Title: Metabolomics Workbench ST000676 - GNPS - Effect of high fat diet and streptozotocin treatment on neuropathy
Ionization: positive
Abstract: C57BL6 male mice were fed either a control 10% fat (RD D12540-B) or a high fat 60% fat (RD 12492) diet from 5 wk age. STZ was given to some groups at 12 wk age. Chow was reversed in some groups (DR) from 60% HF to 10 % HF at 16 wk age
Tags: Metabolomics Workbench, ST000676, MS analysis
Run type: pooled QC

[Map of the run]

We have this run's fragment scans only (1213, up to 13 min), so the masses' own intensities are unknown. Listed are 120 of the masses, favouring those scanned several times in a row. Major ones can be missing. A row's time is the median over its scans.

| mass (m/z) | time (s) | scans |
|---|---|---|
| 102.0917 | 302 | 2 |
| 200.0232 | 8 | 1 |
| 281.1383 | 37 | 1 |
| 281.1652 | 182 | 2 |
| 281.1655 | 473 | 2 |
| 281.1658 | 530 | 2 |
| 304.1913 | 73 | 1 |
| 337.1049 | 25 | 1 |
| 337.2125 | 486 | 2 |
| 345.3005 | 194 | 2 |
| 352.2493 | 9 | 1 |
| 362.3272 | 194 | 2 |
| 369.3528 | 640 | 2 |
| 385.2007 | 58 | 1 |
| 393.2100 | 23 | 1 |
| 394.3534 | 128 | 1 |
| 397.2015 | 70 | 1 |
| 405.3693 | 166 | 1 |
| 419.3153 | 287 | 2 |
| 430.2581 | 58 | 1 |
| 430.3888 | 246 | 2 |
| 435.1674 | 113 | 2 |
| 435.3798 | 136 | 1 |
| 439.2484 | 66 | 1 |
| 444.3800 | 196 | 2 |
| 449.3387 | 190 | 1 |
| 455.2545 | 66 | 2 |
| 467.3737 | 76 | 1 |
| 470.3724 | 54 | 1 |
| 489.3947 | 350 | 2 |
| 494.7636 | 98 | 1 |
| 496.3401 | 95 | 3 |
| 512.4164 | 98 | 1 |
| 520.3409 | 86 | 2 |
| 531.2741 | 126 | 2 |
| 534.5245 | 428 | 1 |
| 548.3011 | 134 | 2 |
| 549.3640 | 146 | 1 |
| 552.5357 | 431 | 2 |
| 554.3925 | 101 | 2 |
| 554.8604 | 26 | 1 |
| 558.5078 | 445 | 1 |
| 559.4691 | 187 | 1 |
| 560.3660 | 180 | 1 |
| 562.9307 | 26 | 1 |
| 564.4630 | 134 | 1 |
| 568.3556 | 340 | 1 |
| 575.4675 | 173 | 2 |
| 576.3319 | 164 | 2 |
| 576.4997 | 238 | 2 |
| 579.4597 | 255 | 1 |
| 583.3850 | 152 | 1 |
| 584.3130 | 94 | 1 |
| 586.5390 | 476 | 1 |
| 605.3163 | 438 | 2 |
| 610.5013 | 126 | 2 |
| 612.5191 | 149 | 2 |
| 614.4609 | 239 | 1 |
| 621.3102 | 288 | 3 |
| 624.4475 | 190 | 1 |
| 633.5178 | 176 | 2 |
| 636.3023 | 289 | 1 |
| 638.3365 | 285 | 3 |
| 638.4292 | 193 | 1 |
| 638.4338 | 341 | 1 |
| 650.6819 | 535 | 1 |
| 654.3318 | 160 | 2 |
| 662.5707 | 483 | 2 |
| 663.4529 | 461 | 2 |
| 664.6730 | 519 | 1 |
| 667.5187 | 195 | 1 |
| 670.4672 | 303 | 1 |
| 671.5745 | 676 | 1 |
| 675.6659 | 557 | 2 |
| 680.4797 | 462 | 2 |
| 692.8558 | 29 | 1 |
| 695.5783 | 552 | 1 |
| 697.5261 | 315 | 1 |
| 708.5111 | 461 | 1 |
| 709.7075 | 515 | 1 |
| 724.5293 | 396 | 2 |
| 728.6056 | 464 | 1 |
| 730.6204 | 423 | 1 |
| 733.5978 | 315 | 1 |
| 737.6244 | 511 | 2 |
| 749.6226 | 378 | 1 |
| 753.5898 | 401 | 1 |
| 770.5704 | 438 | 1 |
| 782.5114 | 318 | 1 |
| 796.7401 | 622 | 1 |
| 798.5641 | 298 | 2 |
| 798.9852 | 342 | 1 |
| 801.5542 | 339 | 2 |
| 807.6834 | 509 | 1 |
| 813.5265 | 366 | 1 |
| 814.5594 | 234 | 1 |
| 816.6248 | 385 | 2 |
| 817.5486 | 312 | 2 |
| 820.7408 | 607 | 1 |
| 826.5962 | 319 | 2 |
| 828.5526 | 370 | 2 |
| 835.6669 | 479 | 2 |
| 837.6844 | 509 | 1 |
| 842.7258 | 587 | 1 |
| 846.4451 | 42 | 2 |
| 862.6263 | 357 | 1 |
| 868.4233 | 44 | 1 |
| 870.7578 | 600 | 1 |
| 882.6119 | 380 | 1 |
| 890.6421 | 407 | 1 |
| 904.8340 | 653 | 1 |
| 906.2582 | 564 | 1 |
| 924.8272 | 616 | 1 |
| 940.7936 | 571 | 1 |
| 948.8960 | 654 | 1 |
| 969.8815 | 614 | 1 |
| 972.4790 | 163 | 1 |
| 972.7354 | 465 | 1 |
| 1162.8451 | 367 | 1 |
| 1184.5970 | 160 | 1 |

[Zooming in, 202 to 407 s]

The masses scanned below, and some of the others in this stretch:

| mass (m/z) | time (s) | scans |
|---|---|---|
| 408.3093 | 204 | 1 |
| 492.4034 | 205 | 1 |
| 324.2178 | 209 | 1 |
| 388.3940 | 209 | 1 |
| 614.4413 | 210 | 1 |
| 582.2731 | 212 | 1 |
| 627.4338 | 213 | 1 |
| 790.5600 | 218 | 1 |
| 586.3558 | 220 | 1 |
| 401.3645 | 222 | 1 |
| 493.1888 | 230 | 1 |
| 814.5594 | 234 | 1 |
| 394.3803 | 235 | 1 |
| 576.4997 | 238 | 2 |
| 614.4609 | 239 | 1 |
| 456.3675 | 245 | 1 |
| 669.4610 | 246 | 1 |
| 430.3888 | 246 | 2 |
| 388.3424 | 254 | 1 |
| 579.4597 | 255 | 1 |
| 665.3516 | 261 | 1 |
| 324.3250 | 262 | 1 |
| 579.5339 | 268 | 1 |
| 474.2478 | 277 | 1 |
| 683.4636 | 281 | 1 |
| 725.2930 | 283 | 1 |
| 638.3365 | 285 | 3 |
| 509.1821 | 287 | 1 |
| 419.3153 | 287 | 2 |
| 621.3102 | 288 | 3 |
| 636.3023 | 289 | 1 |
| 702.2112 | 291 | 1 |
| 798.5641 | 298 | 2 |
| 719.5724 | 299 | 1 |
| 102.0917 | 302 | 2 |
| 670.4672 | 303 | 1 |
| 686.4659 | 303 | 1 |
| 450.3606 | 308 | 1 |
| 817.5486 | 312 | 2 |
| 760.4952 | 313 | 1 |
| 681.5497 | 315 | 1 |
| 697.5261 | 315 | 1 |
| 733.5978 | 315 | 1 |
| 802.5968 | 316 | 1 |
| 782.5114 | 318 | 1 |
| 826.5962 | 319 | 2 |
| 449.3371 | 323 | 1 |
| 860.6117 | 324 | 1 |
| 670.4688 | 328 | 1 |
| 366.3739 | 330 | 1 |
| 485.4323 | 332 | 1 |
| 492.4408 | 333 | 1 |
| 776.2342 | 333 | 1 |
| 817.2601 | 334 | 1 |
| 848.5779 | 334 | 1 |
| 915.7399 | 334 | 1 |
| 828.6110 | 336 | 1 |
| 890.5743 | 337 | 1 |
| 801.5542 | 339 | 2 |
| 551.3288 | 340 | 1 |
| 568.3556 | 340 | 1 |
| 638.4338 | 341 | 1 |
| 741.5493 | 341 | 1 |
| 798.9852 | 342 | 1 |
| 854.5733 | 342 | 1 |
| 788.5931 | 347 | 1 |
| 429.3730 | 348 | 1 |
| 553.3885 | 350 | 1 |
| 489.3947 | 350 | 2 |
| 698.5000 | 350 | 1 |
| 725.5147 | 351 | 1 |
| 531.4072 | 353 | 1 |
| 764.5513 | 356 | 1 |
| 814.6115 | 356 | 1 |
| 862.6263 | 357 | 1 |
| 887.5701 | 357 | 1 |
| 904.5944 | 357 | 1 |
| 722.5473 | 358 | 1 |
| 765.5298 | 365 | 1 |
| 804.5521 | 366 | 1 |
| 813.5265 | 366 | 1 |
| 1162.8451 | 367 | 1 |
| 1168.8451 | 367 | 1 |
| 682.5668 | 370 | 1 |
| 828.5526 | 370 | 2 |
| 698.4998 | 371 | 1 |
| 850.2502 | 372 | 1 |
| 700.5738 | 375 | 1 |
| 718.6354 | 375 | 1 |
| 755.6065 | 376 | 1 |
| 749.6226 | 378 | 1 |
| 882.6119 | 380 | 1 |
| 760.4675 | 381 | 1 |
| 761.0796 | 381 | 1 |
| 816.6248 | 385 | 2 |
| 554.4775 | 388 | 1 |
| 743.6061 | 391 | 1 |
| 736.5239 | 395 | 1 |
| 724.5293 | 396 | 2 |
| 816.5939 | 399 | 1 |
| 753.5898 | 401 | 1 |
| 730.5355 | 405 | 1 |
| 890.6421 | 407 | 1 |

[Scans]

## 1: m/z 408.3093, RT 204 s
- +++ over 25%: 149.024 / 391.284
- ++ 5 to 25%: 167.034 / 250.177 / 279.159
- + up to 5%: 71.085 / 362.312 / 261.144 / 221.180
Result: C24H42NO4+; most likely C24H38O4 as [M+NH4]+. No structure assigned. (p = 0.87).
Peak assignments:
  m/z 71.085 C5H11+
  m/z 149.024 C8H5O3+
  m/z 167.034 C8H7O4+
  m/z 279.159 C16H23O4+
  m/z 391.284 C24H39O4+ (NH3 lost)

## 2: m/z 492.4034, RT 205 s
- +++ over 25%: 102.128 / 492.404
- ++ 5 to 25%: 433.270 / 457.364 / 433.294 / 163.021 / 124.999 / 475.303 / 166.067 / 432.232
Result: Best ion formula, uncertain: C30H54NO4+. This scan alone may not settle the call. (p = 0.78)

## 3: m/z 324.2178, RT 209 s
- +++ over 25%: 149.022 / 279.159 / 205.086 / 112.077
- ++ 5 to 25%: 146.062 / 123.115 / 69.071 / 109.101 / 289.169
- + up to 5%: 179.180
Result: Composition C18H30NO4+; not identified further. This scan alone may not settle the call.

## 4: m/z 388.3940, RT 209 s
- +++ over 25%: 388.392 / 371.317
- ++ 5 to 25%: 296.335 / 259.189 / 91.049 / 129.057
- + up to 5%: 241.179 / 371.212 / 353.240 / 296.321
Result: Best ion formula, uncertain: C27H50N+.

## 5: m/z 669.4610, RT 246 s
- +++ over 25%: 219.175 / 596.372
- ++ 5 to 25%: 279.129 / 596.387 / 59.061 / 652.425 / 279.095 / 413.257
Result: By mass alone: 59.061 C2H7N2+. Tentative formulas, best first: C36H66N2O7P+ 0.12. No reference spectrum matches.

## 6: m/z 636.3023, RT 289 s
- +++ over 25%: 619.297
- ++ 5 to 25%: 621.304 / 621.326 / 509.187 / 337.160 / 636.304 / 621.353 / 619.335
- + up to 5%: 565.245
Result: Tentative formulas, best first: C32H46NO12+ 0.17. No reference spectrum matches.

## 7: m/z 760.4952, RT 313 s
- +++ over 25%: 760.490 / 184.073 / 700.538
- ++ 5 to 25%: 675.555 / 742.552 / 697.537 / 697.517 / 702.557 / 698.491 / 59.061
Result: Level 4: C43H71NO8P+.
Peak assignments:
  m/z 184.073 C5H15NO4P+
  m/z 698.491 C42H69NO5P+ (CH2O3 lost)
  m/z 760.490 precursor

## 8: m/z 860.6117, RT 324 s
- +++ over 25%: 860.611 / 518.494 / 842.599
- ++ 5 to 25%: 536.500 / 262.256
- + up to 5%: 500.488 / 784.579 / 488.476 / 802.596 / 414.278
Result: Tentatively the lipid Hex2Cer 34:2;O2 (C46H85NO13, [M+H]+). This scan alone may not settle the call. (p = 0.52).
Peak assignments:
  m/z 414.278 C29H36NO+
  m/z 518.494 C34H64NO2+
  m/z 784.579 C40H82NO13+ (C6H4 lost)
  m/z 842.599 C46H84NO12+ (H2O lost)
  m/z 860.611 precursor

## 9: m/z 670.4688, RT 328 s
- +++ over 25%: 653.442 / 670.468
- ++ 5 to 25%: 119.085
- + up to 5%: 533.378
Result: C40H64NO7+; most likely C40H60O7 as [M+NH4]+. No structure assigned. (p = 0.79).
Peak assignments:
  m/z 119.085 C9H11+
  m/z 653.442 C40H61O7+ (NH3 lost)
  m/z 670.468 precursor

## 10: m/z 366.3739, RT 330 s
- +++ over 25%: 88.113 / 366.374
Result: [M+H]+ of C24H47NO; a weak lead is N-pentylnonadec-9-enamide, CCCCCCCCCC=CCCCCCCCC(=O)NCCCCC or something close to it. (p = 0.51).
Peak assignments:
  m/z 88.113 C5H14N+
  m/z 366.374 precursor
Ranked candidates for C24H47NO [M+H]+:
  N-pentylnonadec-9-enamide, CCCCCCCCCC=CCCCCCCCC(=O)NCCCCC 0.16
  not listed 0.84

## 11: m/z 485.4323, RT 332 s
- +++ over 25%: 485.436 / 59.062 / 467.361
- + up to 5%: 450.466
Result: Best ion formula, uncertain: C28H57N2O4+. This ion alone may not settle the call.

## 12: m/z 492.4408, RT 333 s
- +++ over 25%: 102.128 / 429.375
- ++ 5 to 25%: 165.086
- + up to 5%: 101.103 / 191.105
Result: Best ion formula, uncertain: C31H58NO3+. This scan alone may not settle the call. (p = 0.76).
Peak assignments:
  m/z 429.375 C29H49O2+

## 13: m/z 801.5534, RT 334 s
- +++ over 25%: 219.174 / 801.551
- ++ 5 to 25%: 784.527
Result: Tentatively Irganox 3114, CC(C)(C)c1cc(Cn2c(=O)n(Cc3cc(C(C)(C)C)c(O)c(C(C)(C)C)c3)c(=O)n(Cc3cc(C(C)(C)C)c(O)c(C(C)(C)C)c3)c2=O)cc(C(C)(C)C)c1O (C48H69N3O6, [M+NH4]+). (p = 0.65).
Peak assignments:
  m/z 219.174 C15H23O+
  m/z 784.527 C48H70N3O6+ (NH3 lost)
  m/z 801.551 precursor
Ranked candidates for C48H69N3O6 [M+NH4]+:
  Irganox 3114, CC(C)(C)c1cc(Cn2c(=O)n(Cc3cc(C(C)(C)C)c(O)c(C(C)(C)C)c3)c(=O)n(Cc3cc(C(C)(C)C)c(O)c(C(C)(C)C)c3)c2=O)cc(C(C)(C)C)c1O 0.65
  not listed 0.35

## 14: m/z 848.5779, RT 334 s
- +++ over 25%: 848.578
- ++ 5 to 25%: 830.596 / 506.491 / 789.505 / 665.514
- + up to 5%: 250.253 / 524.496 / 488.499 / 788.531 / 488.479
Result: Best ion formula, uncertain: C46H84NNaO9P+. (p = 0.87).
Peak assignments:
  m/z 250.253 C17H32N+
  m/z 488.479 C31H63NNaO+
  m/z 789.505 C43H75NaO9P+ (C3H9N lost)
  m/z 848.578 precursor

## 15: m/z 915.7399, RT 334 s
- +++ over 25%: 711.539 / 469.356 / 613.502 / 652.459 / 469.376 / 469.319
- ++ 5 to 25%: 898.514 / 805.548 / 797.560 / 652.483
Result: Best ion formula, uncertain: C58H100NaO6+. This scan alone may not settle the call.

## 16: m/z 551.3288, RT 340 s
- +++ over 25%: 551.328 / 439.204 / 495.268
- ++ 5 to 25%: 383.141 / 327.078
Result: C34H48O4P+; most likely C34H47O4P as [M+H]+. No structure assigned. (p = 0.90).
Peak assignments:
  m/z 327.078 C18H16O4P+
  m/z 383.141 C22H24O4P+
  m/z 439.204 C26H32O4P+
  m/z 495.268 C30H40O4P+ (C4H8 lost)
  m/z 551.328 precursor
Ranked candidates for C34H47O4P [M+H]+:
  bis(2,4-ditert-butylphenyl) phenyl phosphate, CC(C)(C)c1ccc(OP(=O)(Oc2ccccc2)Oc2ccc(C(C)(C)C)cc2C(C)(C)C)c(C(C)(C)C)c1 0.54
  not listed 0.46

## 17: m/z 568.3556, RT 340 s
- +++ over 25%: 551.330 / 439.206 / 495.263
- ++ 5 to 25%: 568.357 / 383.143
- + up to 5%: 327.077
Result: Appears at about the same time as scan 16, and the two masses fit one molecule, C34H47O4P, as [M+H]+ there and [M+NH4]+ here. The ion is then C34H51NO4P+.
Peak assignments:
  m/z 327.077 C18H16O4P+
  m/z 383.143 C22H24O4P+
  m/z 439.206 C26H32O4P+
  m/z 495.263 C30H40O4P+ (C4H11N lost)
  m/z 551.330 C34H48O4P+ (NH3 lost)
  m/z 568.357 precursor
Ranked candidates for C34H47O4P [M+NH4]+:
  bis(2,4-ditert-butylphenyl) phenyl phosphate, CC(C)(C)c1ccc(OP(=O)(Oc2ccccc2)Oc2ccc(C(C)(C)C)cc2C(C)(C)C)c(C(C)(C)C)c1 0.22
  CC(C)(C)c1ccc(OP(=O)(Oc2ccc(C(C)(C)C)cc2)Oc2ccc(C(C)(C)C)cc2C(C)(C)C)cc1 (in silico) 0.12
  not listed 0.66

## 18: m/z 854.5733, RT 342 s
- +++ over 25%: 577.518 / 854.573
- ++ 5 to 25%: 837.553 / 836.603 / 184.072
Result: Lipid: PI 34:1 (C43H81O13P, [M+NH4]+).
Peak assignments:
  m/z 577.518 C37H69O4+
  m/z 837.553 C43H82O13P+ (NH3 lost)
  m/z 854.573 precursor

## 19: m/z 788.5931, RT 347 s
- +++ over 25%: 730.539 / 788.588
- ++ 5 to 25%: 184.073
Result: Best ion formula, uncertain: C42H83N3O8P+. (p = 0.58).
Peak assignments:
  m/z 730.539 C40H77NO8P+ (C2H6N2 lost)
  m/z 788.588 precursor
Ranked candidates for C42H82N3O8P [M+H]+:
  CCCCCCCCCCCCCCCC(=O)OCC(COP(=O)([O-])OCC[N+](C)(C)C)OC(=O)CCCCCCCCCCCCC1(CCCC)N=N1 0.14
  CCCCCCCCCCCCCCCCCC(=O)OCC(COP(=O)([O-])OCC[N+](C)(C)C)OC(=O)CCCCCCCCCCC1(CCCC)N=N1 0.05
  CCCCCCCCCCCCCCCCCC(=O)OCC(COP(=O)([O-])OCC[N+](C)(C)C)OC(=O)CCCCC1(CCCCCCCCCC)N=N1 0.03
  not listed 0.78

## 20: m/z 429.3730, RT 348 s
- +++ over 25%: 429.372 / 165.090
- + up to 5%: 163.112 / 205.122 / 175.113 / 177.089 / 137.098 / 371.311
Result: Composition C29H49O2+; not identified further. This scan alone may not settle the call.

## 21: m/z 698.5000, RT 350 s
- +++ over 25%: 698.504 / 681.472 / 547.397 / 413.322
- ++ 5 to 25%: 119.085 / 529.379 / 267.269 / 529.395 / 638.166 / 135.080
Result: Best ion formula, uncertain: C42H68NO7+. (p = 0.64).
Peak assignments:
  m/z 119.085 C9H11+
  m/z 135.080 C9H11O+
  m/z 267.269 C18H35O+
  m/z 529.379 C32H51NO5+•
  m/z 547.397 C33H55O6+
  m/z 681.472 C42H65O7+ (NH3 lost)
  m/z 698.504 precursor
Ranked candidates for C42H64O7 [M+NH4]+:
  CCCCCCCCCCCCCCCCCC(=O)OCC(O)C1OC(c2ccc(C)c(C)c2)OC2COC(c3ccc(C)c(C)c3)OC21 0.23
  not listed 0.77

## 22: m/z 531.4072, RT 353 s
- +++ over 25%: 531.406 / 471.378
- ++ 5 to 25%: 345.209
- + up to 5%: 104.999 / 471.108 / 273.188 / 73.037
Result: Best ion formula, uncertain: C30H59O5S+.

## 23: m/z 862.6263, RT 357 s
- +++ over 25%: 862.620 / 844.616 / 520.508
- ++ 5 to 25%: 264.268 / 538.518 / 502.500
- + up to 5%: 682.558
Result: C46H87NO13, [M+H]+: Hex2Cer 18:1;O2/16:0 or an isomer (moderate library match). Double-bond positions are not determined.
Peak assignments:
  m/z 264.268 C18H34N+
  m/z 520.508 C34H66NO2+
  m/z 538.518 C34H68NO3+
  m/z 844.616 C46H86NO12+ (H2O lost)
  m/z 862.620 precursor

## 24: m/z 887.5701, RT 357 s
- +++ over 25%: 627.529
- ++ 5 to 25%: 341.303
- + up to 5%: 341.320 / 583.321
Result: Tentatively the lipid PI 38:4 (C47H83O13P, [M+H]+). (p = 0.63).
Peak assignments:
  m/z 341.320 C25H41+
  m/z 583.321 C27H52O11P+

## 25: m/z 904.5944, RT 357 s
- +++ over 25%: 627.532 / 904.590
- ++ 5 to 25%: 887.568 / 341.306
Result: Elutes with scan 24, and together they fit one molecule, C47H83O13P, as [M+H]+ there and [M+NH4]+ here. The ion is then C47H87NO13P+.
Peak assignments:
  m/z 341.306 C21H41O3+
  m/z 627.532 C41H71O4+
  m/z 887.568 C47H84O13P+ (NH3 lost)
  m/z 904.590 precursor

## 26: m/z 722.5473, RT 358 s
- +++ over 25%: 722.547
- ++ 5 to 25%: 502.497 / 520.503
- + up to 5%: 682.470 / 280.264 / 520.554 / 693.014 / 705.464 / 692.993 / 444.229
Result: Best ion formula, uncertain: C40H78NNaO6P+. This ion alone may not settle the call. (p = 0.66).
Peak assignments:
  m/z 280.264 C18H34NO+
  m/z 722.547 precursor

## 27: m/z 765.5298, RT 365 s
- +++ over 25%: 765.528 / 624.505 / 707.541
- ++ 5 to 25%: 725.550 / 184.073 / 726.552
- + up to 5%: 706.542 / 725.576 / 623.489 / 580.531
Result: Best ion formula, uncertain: C43H75NO8P+. What was isolated is the M+1 isotope of that ion. (p = 0.69)

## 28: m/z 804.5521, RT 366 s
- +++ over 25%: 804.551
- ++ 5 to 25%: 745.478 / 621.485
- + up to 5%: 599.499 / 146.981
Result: C44H80NNaO8P+; most likely C44H80NO8P as [M+Na]+. No structure assigned. (p = 0.74).
Peak assignments:
  m/z 599.499 C37H68NaO4+
  m/z 745.478 C41H71NaO8P+ (C3H9N lost)
  m/z 804.551 precursor

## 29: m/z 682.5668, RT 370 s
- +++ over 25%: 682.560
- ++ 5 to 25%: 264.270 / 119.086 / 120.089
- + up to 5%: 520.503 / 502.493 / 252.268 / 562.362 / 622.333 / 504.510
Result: Composition C40H76NO7+; not identified further. (p = 0.97). Class: Sphingolipids.
Peak assignments:
  m/z 119.086 C9H11+
  m/z 252.268 C17H34N+
  m/z 264.270 C18H34N+
  m/z 520.503 C38H64+•
  m/z 682.560 precursor

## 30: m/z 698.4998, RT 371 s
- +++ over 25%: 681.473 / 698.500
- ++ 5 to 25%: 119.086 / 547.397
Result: Best ion formula, uncertain: C42H68NO7+. (p = 0.58).
Peak assignments:
  m/z 119.086 C9H11+
  m/z 547.397 C33H55O6+
  m/z 681.473 C42H65O7+ (NH3 lost)
  m/z 698.500 precursor

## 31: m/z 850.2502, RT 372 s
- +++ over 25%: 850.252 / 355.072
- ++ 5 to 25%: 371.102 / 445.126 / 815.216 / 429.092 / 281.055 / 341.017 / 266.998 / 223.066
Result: Reads as siloxane background ion. (p = 0.95)

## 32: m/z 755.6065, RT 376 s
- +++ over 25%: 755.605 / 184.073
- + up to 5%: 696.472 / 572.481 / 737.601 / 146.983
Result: C43H84N2O6P+; most likely C43H83N2O6P as [M+H]+. No structure assigned. (p = 0.98).
Peak assignments:
  m/z 146.983 C4H4O4P+
  m/z 184.073 C5H15NO4P+
  m/z 572.481 C33H67NO4P+
  m/z 755.605 precursor

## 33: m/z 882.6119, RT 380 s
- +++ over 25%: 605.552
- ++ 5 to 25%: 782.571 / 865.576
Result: Level 3: PI 36:1 | C45H85O13P | [M+NH4]+. Sum composition; the individual chains are not resolved.
Peak assignments:
  m/z 605.552 C39H73O4+
  m/z 782.571 C44H81NO8P+
  m/z 865.576 C45H86O13P+ (NH3 lost)

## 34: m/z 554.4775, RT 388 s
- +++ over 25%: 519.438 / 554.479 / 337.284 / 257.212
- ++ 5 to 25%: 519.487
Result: C33H64NO5+; most likely C33H60O5 as [M+NH4]+. No structure assigned. This scan alone may not settle the call. (p = 0.80).
Peak assignments:
  m/z 257.212 C15H29O3+
  m/z 519.438 C33H59O4+ (H2O + NH3 lost)
  m/z 554.479 precursor

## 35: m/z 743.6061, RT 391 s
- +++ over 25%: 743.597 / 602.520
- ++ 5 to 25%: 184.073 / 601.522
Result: Tentative formulas, best first: C42H84N2O6P+ 0.68. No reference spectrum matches.

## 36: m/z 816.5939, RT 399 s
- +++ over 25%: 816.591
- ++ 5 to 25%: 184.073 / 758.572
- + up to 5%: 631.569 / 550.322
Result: C48H83NO7P+; most likely C48H82NO7P as [M+H]+. No structure assigned. (p = 0.95). Class: Glycerophospholipids.
Peak assignments:
  m/z 184.073 C5H15NO4P+
  m/z 631.569 C41H75O4+
  m/z 816.591 precursor

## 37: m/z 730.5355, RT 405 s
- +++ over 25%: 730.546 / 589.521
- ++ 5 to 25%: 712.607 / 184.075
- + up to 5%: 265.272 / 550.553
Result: Composition C40H77NO8P+; not identified further. (p = 0.98).
Peak assignments:
  m/z 184.075 C12H10NO+
  m/z 589.521 C38H69O4+
  m/z 730.546 precursor

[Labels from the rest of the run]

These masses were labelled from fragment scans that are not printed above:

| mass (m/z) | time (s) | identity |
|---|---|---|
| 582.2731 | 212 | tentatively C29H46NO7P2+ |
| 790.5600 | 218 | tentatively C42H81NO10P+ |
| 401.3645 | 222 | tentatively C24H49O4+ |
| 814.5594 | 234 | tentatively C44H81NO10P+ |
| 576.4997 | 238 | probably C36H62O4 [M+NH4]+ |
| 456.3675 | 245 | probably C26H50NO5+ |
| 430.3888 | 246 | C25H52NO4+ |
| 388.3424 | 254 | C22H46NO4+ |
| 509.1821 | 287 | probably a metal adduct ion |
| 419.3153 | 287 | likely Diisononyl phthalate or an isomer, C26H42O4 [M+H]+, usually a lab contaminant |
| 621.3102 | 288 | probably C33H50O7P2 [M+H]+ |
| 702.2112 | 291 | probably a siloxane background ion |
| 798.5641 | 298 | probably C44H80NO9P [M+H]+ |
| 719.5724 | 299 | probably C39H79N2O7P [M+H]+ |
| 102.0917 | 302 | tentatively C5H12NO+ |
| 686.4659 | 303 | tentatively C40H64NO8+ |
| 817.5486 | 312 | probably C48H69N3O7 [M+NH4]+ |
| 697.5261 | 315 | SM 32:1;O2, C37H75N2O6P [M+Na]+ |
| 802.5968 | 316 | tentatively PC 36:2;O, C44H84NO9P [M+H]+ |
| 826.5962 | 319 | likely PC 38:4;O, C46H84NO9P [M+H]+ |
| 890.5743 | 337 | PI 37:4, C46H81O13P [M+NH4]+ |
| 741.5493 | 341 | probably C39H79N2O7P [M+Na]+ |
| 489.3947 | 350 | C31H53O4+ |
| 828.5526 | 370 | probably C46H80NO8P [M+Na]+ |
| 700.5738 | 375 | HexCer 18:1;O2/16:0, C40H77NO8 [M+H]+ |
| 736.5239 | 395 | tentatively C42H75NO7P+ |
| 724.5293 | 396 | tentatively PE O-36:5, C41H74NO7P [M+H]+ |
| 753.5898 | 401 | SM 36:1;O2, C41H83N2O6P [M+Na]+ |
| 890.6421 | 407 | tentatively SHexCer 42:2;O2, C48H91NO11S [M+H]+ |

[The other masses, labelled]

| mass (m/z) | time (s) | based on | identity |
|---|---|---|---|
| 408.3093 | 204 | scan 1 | probably C24H38O4 [M+NH4]+ |
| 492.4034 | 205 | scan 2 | tentatively C30H54NO4+ |
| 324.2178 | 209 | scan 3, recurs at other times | probably C18H30NO4+ (perhaps background, or a peak's tail) |
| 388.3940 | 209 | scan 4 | tentatively C27H50N+ |
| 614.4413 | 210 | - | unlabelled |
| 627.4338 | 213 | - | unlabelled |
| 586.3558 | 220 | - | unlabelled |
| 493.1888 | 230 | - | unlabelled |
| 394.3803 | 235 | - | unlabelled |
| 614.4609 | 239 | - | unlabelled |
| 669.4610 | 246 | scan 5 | unlabelled |
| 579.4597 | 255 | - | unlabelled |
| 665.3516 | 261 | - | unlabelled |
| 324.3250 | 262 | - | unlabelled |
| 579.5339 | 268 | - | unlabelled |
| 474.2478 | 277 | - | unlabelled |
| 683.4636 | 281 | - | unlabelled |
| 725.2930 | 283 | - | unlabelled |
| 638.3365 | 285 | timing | probably [M+NH4]+ of the molecule that gives 621.3102 (C33H50O7P2) |
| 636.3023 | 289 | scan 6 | unlabelled |
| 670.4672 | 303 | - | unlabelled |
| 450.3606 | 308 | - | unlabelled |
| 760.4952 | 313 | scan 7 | C43H71NO8P+ |
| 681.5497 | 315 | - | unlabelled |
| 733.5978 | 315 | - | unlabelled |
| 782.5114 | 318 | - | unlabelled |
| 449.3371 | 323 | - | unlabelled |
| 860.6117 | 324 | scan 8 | tentatively Hex2Cer 34:2;O2, C46H85NO13 [M+H]+ |
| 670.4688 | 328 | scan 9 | probably C40H60O7 [M+NH4]+ |
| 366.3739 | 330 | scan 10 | tentatively N-pentylnonadec-9-enamide or an isomer, C24H47NO [M+H]+ |
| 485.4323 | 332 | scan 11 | tentatively C28H57N2O4+ |
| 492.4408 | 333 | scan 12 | tentatively C31H58NO3+ |
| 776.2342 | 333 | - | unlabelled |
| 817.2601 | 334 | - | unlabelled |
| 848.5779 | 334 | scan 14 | tentatively C46H84NNaO9P+ |
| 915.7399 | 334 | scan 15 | tentatively C58H100NaO6+ |
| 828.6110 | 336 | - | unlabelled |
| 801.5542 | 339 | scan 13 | tentatively Irganox 3114, C48H69N3O6 [M+NH4]+, usually a lab contaminant |
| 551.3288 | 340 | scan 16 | probably C34H47O4P [M+H]+ |
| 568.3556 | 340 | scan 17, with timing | probably [M+NH4]+ of the molecule that gives 551.3288 (C34H47O4P) |
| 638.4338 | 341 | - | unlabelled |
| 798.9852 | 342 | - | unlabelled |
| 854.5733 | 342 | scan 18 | PI 34:1, C43H81O13P [M+NH4]+ |
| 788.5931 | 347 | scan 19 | tentatively C42H83N3O8P+ |
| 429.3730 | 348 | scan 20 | probably C29H49O2+ |
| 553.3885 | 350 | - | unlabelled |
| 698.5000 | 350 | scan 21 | tentatively C42H68NO7+ |
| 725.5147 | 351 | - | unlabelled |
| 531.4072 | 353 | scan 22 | tentatively C30H59O5S+ |
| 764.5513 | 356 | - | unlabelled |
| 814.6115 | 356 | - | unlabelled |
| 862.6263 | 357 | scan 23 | tentatively Hex2Cer 18:1;O2/16:0 or an isomer, C46H87NO13 [M+H]+ |
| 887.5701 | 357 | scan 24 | tentatively PI 38:4, C47H83O13P [M+H]+ |
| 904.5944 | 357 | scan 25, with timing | probably [M+NH4]+ of the molecule that gives 887.5701 (tentatively PI 38:4) |
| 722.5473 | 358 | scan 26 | tentatively C40H78NNaO6P+ |
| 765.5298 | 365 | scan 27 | perhaps an isotope peak of C43H75NO8P+ |
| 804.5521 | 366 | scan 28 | probably C44H80NO8P [M+Na]+ |
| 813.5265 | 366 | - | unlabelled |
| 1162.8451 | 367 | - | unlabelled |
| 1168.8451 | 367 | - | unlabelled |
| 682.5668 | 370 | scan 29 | C40H76NO7+ |
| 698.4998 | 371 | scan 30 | tentatively C42H68NO7+ |
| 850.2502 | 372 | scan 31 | probably a siloxane background ion |
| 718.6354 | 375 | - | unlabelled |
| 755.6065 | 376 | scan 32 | probably C43H83N2O6P [M+H]+ |
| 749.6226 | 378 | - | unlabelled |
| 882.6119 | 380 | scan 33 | PI 36:1, C45H85O13P [M+NH4]+ |
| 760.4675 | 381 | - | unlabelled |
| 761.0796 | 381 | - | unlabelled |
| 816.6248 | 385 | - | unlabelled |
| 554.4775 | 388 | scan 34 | probably C33H60O5 [M+NH4]+ |
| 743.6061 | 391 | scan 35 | unlabelled |
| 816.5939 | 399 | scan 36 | probably C48H82NO7P [M+H]+ |
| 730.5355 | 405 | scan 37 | C40H77NO8P+ |

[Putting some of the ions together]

- At 288 s, 2 masses probably come from one molecule, C33H50O7P2: 621.3102 [M+H]+ and 638.3365 [M+NH4]+.
- At 340 s, 2 masses probably come from one molecule, C34H47O4P: 551.3288 [M+H]+ and 568.3556 [M+NH4]+.
- At 357 s, 2 masses probably come from one molecule, tentatively PI 38:4 (C47H83O13P): 887.5701 [M+H]+ and 904.5944 [M+NH4]+.